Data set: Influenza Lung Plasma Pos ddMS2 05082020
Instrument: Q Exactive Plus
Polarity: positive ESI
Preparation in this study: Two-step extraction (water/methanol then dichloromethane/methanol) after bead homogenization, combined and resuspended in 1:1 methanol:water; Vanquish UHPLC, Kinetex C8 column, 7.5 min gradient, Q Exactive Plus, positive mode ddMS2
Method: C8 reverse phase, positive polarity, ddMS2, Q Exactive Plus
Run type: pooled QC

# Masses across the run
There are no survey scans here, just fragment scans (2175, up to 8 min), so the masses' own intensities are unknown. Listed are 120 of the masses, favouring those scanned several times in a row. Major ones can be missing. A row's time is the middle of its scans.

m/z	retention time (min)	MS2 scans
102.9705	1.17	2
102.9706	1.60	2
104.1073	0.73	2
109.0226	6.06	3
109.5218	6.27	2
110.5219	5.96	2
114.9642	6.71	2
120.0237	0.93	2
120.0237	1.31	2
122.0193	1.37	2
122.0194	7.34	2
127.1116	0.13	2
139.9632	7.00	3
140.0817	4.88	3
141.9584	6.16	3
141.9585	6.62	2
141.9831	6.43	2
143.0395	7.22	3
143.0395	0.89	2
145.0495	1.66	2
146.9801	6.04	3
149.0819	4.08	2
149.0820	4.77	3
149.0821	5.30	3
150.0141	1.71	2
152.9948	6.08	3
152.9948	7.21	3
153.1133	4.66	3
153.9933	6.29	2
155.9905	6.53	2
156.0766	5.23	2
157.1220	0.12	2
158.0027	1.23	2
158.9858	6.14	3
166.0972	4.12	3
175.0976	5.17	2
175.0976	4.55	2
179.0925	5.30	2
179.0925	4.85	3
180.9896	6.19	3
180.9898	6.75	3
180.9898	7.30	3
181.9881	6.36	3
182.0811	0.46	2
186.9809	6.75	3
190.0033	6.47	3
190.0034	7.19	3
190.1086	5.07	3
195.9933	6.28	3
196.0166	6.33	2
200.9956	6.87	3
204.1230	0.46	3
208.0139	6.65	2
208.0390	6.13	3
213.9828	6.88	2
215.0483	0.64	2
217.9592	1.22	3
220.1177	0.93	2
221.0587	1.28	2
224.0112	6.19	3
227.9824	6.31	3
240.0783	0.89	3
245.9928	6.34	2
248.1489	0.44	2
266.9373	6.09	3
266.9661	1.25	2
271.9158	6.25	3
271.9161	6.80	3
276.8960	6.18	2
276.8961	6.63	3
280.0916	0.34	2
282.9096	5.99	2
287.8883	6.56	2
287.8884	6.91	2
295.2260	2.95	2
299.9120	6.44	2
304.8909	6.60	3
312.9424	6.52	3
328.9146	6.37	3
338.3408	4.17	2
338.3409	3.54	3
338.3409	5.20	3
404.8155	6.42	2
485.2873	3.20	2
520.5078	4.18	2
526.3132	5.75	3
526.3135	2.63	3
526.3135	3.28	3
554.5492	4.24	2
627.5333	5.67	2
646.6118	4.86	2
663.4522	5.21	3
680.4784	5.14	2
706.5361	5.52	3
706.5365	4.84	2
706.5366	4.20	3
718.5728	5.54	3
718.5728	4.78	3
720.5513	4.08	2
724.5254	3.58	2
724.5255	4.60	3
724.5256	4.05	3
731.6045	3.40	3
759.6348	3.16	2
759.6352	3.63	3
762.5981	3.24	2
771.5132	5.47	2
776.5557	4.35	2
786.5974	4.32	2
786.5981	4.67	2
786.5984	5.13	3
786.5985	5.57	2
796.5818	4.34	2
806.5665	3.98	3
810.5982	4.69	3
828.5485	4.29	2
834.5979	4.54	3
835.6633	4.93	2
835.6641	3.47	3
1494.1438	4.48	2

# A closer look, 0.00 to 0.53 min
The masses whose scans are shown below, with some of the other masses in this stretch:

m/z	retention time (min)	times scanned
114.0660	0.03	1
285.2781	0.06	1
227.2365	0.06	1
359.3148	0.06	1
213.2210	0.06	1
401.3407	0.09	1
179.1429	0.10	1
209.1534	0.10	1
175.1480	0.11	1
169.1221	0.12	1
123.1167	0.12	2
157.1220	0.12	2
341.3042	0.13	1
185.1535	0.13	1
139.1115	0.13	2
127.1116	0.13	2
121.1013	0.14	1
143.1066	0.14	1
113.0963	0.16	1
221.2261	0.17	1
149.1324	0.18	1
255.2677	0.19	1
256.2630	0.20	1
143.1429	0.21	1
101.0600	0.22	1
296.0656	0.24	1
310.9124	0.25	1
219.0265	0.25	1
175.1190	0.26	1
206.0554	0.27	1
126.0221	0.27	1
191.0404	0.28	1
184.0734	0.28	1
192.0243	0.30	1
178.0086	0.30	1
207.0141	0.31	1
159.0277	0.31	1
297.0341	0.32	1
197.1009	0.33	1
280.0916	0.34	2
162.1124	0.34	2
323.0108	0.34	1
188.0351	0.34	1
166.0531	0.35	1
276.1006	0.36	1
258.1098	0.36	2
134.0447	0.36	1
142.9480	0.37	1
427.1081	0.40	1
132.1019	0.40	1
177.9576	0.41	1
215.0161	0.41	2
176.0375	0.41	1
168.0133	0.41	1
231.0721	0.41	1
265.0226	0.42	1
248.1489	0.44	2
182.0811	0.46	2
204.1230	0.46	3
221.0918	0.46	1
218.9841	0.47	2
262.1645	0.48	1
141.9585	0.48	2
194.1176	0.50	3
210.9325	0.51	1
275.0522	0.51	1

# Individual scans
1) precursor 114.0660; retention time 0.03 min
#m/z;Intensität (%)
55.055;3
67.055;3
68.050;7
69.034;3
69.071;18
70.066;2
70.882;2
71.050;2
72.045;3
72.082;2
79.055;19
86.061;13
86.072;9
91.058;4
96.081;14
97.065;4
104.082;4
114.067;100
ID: Precursor loses CO to 86.072. Composition C4H8N3O+; not identified further. This scan alone may not settle the call.

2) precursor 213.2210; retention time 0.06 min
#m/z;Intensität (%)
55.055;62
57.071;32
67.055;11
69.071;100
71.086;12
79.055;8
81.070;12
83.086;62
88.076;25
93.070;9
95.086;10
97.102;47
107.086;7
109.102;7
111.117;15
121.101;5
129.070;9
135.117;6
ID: Fragment formulas: 111.117 C8H15+, 97.102 C7H13+, 83.086 C6H11+, 69.071 C5H9+, 57.071 C4H9+, 55.055 C4H7+. Likely formula C14H28O ([M+H]+, ion C14H29O+). Class: Fatty Acyls.

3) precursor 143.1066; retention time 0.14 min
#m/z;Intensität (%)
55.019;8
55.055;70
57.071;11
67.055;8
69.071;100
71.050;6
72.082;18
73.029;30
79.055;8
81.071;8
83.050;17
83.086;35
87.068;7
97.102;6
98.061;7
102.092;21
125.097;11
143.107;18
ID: Precursor loses H2O to 125.097, C2H4O2 to 83.086. Peaks explained: 69.071 C5H9+, 55.055 C4H7+. Likely formula C8H14O2 ([M+H]+, ion C8H15O2+). Class: Lactones.
Candidates for C8H14O2 [M+H]+, with the chance of each: gamma-Octanolactone, CCCCC1CCC(=O)O1: 0.21; CCCC1CCCC(=O)O1: 0.15; 5-butan-2-yloxolan-2-one, CCC(C)C1CCC(=O)O1: 0.03; not listed: 0.61

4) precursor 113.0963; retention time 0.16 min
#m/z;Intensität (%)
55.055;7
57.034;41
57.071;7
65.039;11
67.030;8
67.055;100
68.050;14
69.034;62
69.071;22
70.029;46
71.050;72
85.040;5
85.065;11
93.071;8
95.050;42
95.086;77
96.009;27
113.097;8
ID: Precursor loses H2O to 95.086, C3H6 to 71.050, C2H6O to 67.055, C4H8 to 57.034. Fragments: 95.086 C7H11+, 67.055 C5H7+. Likely formula C7H12O ([M+H]+, ion C7H13O+). Class: Organooxygen compounds.
Candidates for C7H12O [M+H]+, with the chance of each: 4-Heptenal, CCC=CCCC=O: 0.26; 2-methylcyclohexanone, CC1CCCCC1=O: 0.07; 1-Hepten-3-one, C=CC(=O)CCCC: 0.05; 1,6-Heptadien-4-ol, C=CCC(O)CC=C: 0.03; not listed: 0.59

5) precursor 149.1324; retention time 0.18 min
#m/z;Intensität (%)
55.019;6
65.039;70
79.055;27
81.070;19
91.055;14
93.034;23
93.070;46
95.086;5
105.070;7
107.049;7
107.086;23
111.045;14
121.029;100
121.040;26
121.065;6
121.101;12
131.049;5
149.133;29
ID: Precursor loses C2H4 to 121.101, C3H6 to 107.086, C4H8 to 93.070, C5H8 to 81.070. Assigned ions: 107.086 C8H11+, 93.070 C7H9+, 91.055 C7H7+, 81.070 C6H9+, 79.055 C6H7+, 65.039 C5H5+. Composition C11H17+; not identified further.

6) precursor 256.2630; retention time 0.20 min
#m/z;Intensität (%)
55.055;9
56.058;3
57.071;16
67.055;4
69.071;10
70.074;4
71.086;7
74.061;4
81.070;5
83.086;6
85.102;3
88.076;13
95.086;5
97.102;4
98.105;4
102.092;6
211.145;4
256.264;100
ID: Fragments: 88.076 C4H10NO+, 69.071 C5H9+, 57.071 C4H9+, 55.055 C4H7+. [M+H]+ of C16H33NO; a weak lead is Palmitamide, CCCCCCCCCCCCCCCC(N)=O or something close to it.

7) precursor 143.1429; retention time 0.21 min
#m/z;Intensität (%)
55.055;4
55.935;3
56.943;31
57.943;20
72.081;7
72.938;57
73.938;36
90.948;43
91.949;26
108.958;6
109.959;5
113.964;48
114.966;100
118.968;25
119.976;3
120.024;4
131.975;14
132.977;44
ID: Reads as inorganic or metal-containing ion.

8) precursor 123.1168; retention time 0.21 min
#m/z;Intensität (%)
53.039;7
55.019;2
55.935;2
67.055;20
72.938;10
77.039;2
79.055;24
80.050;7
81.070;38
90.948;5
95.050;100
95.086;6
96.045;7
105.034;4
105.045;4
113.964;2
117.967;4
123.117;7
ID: Precursor loses C3H6 to 81.070, C4H8 to 67.055. Assigned ions: 81.070 C6H9+, 79.055 C6H7+, 67.055 C5H7+, 53.039 C4H5+. Ion formula probably C9H15+.

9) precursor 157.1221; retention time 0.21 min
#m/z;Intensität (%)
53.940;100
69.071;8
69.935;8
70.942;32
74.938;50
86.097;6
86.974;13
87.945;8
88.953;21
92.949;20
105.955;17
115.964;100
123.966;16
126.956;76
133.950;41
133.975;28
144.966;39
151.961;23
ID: Ion formula probably C9H17O2+. Much of the strong signal is not assigned to this ion.

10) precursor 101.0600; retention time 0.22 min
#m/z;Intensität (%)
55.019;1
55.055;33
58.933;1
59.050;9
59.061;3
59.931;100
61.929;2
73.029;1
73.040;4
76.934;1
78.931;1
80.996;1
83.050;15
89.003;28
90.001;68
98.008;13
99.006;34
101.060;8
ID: Precursor loses H2O to 83.050, CH2O2 to 55.055. Composition C5H9O2+; not identified further. This scan alone may not settle the call. Much of the strong signal is not assigned to this ion.

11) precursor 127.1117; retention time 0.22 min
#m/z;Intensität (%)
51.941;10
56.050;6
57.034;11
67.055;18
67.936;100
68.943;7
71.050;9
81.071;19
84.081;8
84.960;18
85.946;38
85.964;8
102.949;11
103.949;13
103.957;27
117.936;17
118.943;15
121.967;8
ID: Precursor loses C2H6O to 81.071. Fragments: 81.071 C6H9+, 67.055 C5H7+, 57.034 C3H5O+. Ion formula probably C8H15O+. Much of the strong signal is not assigned to this ion.

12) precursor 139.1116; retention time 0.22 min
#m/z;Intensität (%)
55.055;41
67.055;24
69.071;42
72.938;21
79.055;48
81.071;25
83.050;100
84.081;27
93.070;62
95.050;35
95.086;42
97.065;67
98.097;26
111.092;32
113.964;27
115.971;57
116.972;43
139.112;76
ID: Precursor loses C3H6 to 97.065, C2H6O to 93.070, C4H8 to 83.050. Small ions: 97.065 C6H9O+, 95.086 C7H11+, 93.070 C7H9+, 83.050 C5H7O+, 79.055 C6H7+.

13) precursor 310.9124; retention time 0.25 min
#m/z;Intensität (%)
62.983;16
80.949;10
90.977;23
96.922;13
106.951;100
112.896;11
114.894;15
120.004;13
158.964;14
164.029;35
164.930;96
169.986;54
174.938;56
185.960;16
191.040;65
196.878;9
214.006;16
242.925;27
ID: Reads as inorganic or metal-containing ion.

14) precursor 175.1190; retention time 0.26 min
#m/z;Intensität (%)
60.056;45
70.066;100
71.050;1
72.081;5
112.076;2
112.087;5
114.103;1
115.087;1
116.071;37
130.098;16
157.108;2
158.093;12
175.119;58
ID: Neutral losses: H3N (ammonia) to 158.093. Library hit: Arginine; C6H14N4O2; [M+H]+; N=C(N)NCCCC(N)C(=O)O. Belongs to Organic acids and derivatives / Carboxylic acids and derivatives.

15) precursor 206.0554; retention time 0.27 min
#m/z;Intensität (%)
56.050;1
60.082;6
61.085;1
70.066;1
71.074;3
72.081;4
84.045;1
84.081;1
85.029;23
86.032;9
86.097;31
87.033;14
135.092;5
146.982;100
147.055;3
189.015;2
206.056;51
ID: Precursor loses C3H9N to 146.982. Assigned product ions: 146.982 C2H5NaO4P+, 86.097 C5H12N+, 60.082 C3H10N+. Likely Phosphocholine, C[N+](C)(C)CCOP(=O)([O-])O (C5H14NO4P, [M+Na]+). Class: Organic phosphoric acids and derivatives.
Candidates for C5H14NO4P [M+Na]+, with the chance of each: Phosphocholine, C[N+](C)(C)CCOP(=O)([O-])O: 0.89; not listed: 0.11

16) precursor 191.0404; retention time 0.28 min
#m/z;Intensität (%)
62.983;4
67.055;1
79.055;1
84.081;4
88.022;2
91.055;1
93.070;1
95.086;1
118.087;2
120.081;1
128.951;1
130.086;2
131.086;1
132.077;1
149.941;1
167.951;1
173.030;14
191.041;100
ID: Precursor loses H2O to 173.030.

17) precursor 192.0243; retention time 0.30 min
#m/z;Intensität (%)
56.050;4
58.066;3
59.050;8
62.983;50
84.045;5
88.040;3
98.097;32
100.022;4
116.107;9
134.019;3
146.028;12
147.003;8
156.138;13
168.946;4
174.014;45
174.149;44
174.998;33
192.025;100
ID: Precursor loses NH3 to 174.998, H2O to 174.014, CH3NO to 147.003, C5H7NO3 to 62.983.

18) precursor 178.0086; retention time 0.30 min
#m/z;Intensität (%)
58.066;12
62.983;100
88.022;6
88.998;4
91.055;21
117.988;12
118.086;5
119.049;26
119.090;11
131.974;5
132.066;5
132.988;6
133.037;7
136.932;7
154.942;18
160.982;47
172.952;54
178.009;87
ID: Reads as inorganic or metal-containing ion. This scan alone may not settle the call.

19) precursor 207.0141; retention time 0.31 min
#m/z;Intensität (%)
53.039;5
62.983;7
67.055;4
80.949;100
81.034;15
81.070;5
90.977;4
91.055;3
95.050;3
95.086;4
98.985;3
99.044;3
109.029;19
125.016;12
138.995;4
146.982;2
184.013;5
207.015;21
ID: Not annotated.

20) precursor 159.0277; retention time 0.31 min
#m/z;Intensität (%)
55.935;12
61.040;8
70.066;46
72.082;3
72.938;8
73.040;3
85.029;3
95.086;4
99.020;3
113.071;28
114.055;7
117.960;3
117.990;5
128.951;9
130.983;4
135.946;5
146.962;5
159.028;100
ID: Small ions: 99.020 C3H3N2O2+, 85.029 C4H5O2+.

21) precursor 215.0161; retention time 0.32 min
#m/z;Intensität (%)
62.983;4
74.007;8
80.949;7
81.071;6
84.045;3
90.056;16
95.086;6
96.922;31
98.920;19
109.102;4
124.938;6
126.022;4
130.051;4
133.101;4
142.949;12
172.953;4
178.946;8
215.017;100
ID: Ion formula probably C6H8NaO7+. This scan alone may not settle the call.

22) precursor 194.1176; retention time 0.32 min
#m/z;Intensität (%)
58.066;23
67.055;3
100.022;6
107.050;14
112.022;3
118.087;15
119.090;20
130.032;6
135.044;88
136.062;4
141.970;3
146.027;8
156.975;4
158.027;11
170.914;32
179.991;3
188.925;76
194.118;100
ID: Precursor loses C3H9N to 135.044. Assigned product ions: 135.044 C8H7O2+, 118.087 C5H12NO2+, 58.066 C3H8N+. [M]+ of C11H16NO2; a weak lead is (4-carboxyphenyl)methyl-trimethylazanium, C[N+](C)(C)Cc1ccc(C(=O)O)cc1 or something close to it.

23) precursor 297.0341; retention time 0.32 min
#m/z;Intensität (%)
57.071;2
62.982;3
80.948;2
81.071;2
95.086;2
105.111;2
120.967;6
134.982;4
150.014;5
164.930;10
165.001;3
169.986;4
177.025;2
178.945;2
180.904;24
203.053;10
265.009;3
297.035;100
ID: Precursor loses CH4O to 265.009, C6H10O5 to 134.982. Assigned ions: 265.009 C6H11NaO8P+, 203.053 C6H12NaO6+, 134.982 CH5NaO4P+, 57.071 C4H9+. Ion formula probably C7H15NaO9P+.

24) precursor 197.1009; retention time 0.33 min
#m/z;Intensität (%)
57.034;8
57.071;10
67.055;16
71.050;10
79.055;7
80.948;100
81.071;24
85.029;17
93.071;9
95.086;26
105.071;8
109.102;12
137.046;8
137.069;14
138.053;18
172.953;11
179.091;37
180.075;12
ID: Appears at about the same time as scan 14, and the two masses fit one molecule, C6H14N4O2, as [M+H]+ there and [M+Na]+ here. So this ion is probably C6H14N4NaO2+.
Candidates for C6H14N4O2 [M+Na]+, with the chance of each: Arginine, NC(N)=NCCCC(N)C(=O)O: 0.20; not listed: 0.80

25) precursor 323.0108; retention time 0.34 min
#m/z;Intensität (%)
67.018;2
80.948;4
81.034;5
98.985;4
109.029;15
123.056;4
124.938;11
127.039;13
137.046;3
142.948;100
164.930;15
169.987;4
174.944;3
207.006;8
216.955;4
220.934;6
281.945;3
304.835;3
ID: Reads as inorganic or metal-containing ion.

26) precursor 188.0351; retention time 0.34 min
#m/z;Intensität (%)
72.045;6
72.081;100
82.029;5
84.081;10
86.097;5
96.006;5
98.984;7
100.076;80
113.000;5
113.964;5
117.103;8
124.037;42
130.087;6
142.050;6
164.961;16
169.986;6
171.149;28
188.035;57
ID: Assigned product ions: 124.037 C4H7NNaO2+, 100.076 C5H10NO+, 84.081 C5H10N+, 82.029 C4H4NO+, 72.081 C4H10N+, 72.045 C3H6NO+. Likely Methionine sulfoxide, C[S+]([O-])CCC(N)C(=O)O (C5H11NO3S, [M+Na]+).
Candidates for C5H11NO3S [M+Na]+, with the chance of each: Methionine sulfoxide, C[S+]([O-])CCC(N)C(=O)O: 0.84; not listed: 0.16

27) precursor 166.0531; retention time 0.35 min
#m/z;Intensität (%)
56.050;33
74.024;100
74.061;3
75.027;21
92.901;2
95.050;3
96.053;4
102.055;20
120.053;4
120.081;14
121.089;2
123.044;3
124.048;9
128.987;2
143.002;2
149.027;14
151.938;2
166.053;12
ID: Comes out with scan 26, and the two masses fit one molecule, C5H11NO3S, as [M+Na]+ there and [M+H]+ here. Fragment formulas: 149.027 C5H9O3S+, 102.055 C4H8NO2+, 74.024 C2H4NO2+, 56.050 C3H6N+. [M+H]+ of Methionine sulfoxide (C5H11NO3S); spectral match. CS(=O)CCC(N)C(=O)O. Belongs to Organic acids and derivatives / Carboxylic acids and derivatives.

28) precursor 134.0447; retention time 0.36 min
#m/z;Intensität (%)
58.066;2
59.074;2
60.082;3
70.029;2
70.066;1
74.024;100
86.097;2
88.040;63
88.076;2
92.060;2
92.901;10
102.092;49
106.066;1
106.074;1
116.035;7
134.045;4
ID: Losses: H2O (water) to 116.035, CH2O2 (formic acid (or H2O + CO)) to 88.040, C2H4O2 (acetic acid) to 74.024. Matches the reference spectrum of Aspartic acid. Formula C4H7NO4, ion [M+H]+, structure NC(CC(=O)O)C(=O)O. (Carboxylic acids and derivatives)

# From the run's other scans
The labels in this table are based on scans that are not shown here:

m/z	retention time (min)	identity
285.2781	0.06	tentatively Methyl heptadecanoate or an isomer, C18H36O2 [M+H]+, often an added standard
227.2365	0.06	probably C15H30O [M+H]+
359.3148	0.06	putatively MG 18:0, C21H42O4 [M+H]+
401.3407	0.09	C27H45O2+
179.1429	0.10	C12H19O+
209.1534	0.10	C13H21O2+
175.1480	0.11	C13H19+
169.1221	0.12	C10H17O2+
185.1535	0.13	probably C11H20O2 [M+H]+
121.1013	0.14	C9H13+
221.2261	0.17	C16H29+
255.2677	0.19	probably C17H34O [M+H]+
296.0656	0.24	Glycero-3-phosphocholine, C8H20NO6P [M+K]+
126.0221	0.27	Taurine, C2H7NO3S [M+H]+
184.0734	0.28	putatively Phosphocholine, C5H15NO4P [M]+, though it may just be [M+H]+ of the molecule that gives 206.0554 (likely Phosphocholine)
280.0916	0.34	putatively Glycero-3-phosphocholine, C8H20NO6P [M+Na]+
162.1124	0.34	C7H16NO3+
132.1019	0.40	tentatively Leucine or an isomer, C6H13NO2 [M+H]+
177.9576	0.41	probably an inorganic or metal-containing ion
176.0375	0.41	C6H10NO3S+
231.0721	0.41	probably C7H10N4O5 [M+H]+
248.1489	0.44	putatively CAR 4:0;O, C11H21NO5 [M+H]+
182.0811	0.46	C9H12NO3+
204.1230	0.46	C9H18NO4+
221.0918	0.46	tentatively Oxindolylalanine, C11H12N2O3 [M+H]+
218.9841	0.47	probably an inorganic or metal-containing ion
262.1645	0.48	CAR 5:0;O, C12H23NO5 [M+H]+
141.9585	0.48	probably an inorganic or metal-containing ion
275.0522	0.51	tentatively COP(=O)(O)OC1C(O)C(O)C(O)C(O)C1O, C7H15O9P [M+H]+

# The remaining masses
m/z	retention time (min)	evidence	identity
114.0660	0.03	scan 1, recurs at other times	probably C4H8N3O+ (perhaps background, or a peak's tail)
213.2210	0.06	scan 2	probably C14H28O [M+H]+
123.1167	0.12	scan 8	tentatively C9H15+
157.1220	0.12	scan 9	tentatively C9H17O2+ (the spectrum may be mixed)
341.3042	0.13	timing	probably [M+H-H2O]+ of the molecule that gives 359.3148 (putatively MG 18:0)
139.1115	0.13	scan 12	no label
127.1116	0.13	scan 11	tentatively C8H15O+ (the spectrum may be mixed)
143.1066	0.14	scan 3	probably C8H14O2 [M+H]+
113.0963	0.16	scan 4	probably C7H12O [M+H]+
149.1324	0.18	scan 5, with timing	probably [M+H-2H2O]+ of the molecule that gives 185.1535 (C11H20O2)
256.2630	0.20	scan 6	tentatively Palmitamide or an isomer, C16H33NO [M+H]+, usually a lab contaminant
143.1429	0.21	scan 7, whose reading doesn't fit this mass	no label
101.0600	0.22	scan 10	probably C5H9O2+ (the spectrum may be mixed)
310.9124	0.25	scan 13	probably an inorganic or metal-containing ion
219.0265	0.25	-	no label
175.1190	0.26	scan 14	putatively Arginine, C6H14N4O2 [M+H]+
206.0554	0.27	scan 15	likely Phosphocholine, C5H14NO4P [M+Na]+
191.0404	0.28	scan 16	no label
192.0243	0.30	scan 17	no label
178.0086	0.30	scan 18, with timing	probably [M+2Na-H]+ of the molecule that gives 134.0447 (putatively Aspartic acid)
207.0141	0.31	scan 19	no label
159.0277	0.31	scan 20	no label
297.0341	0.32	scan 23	tentatively C7H15NaO9P+
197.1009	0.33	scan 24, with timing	probably [M+Na]+ of the molecule that gives 175.1190 (putatively Arginine)
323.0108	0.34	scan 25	probably an inorganic or metal-containing ion
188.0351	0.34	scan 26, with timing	probably [M+Na]+ of the molecule that gives 166.0531 (putatively Methionine sulfoxide)
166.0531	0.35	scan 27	putatively Methionine sulfoxide, C5H11NO3S [M+H]+
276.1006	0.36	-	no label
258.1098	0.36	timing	probably [M+H]+ of the molecule that gives 280.0916 (putatively Glycero-3-phosphocholine)
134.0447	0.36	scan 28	putatively Aspartic acid, C4H7NO4 [M+H]+
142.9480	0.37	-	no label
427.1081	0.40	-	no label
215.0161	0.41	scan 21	tentatively C6H8NaO7+
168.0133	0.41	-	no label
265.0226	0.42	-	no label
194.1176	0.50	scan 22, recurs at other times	tentatively (4-carboxyphenyl)methyl-trimethylazanium or an isomer, C11H16NO2 [M]+, usually a lab contaminant (perhaps background, or a peak's tail)
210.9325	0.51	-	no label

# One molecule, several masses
- At 0.06 min, 2 masses probably come from one molecule, putatively MG 18:0 (C21H42O4): 359.3148 [M+H]+ and 341.3042 [M+H-H2O]+.
- At 0.13 min, 2 masses probably come from one molecule, C11H20O2: 185.1535 [M+H]+ and 149.1324 [M+H-2H2O]+.
- At 0.26 min, 2 masses probably come from one molecule, putatively Arginine (C6H14N4O2): 175.1190 [M+H]+ and 197.1009 [M+Na]+.
- At 0.34 min, 2 masses probably come from one molecule, putatively Glycero-3-phosphocholine (C8H20NO6P): 280.0916 [M+Na]+ and 258.1098 [M+H]+.
- At 0.35 min, 2 masses probably come from one molecule, putatively Methionine sulfoxide (C5H11NO3S): 166.0531 [M+H]+ and 188.0351 [M+Na]+.
- At 0.36 min, 2 masses probably come from one molecule, putatively Aspartic acid (C4H7NO4): 134.0447 [M+H]+ and 178.0086 [M+2Na-H]+.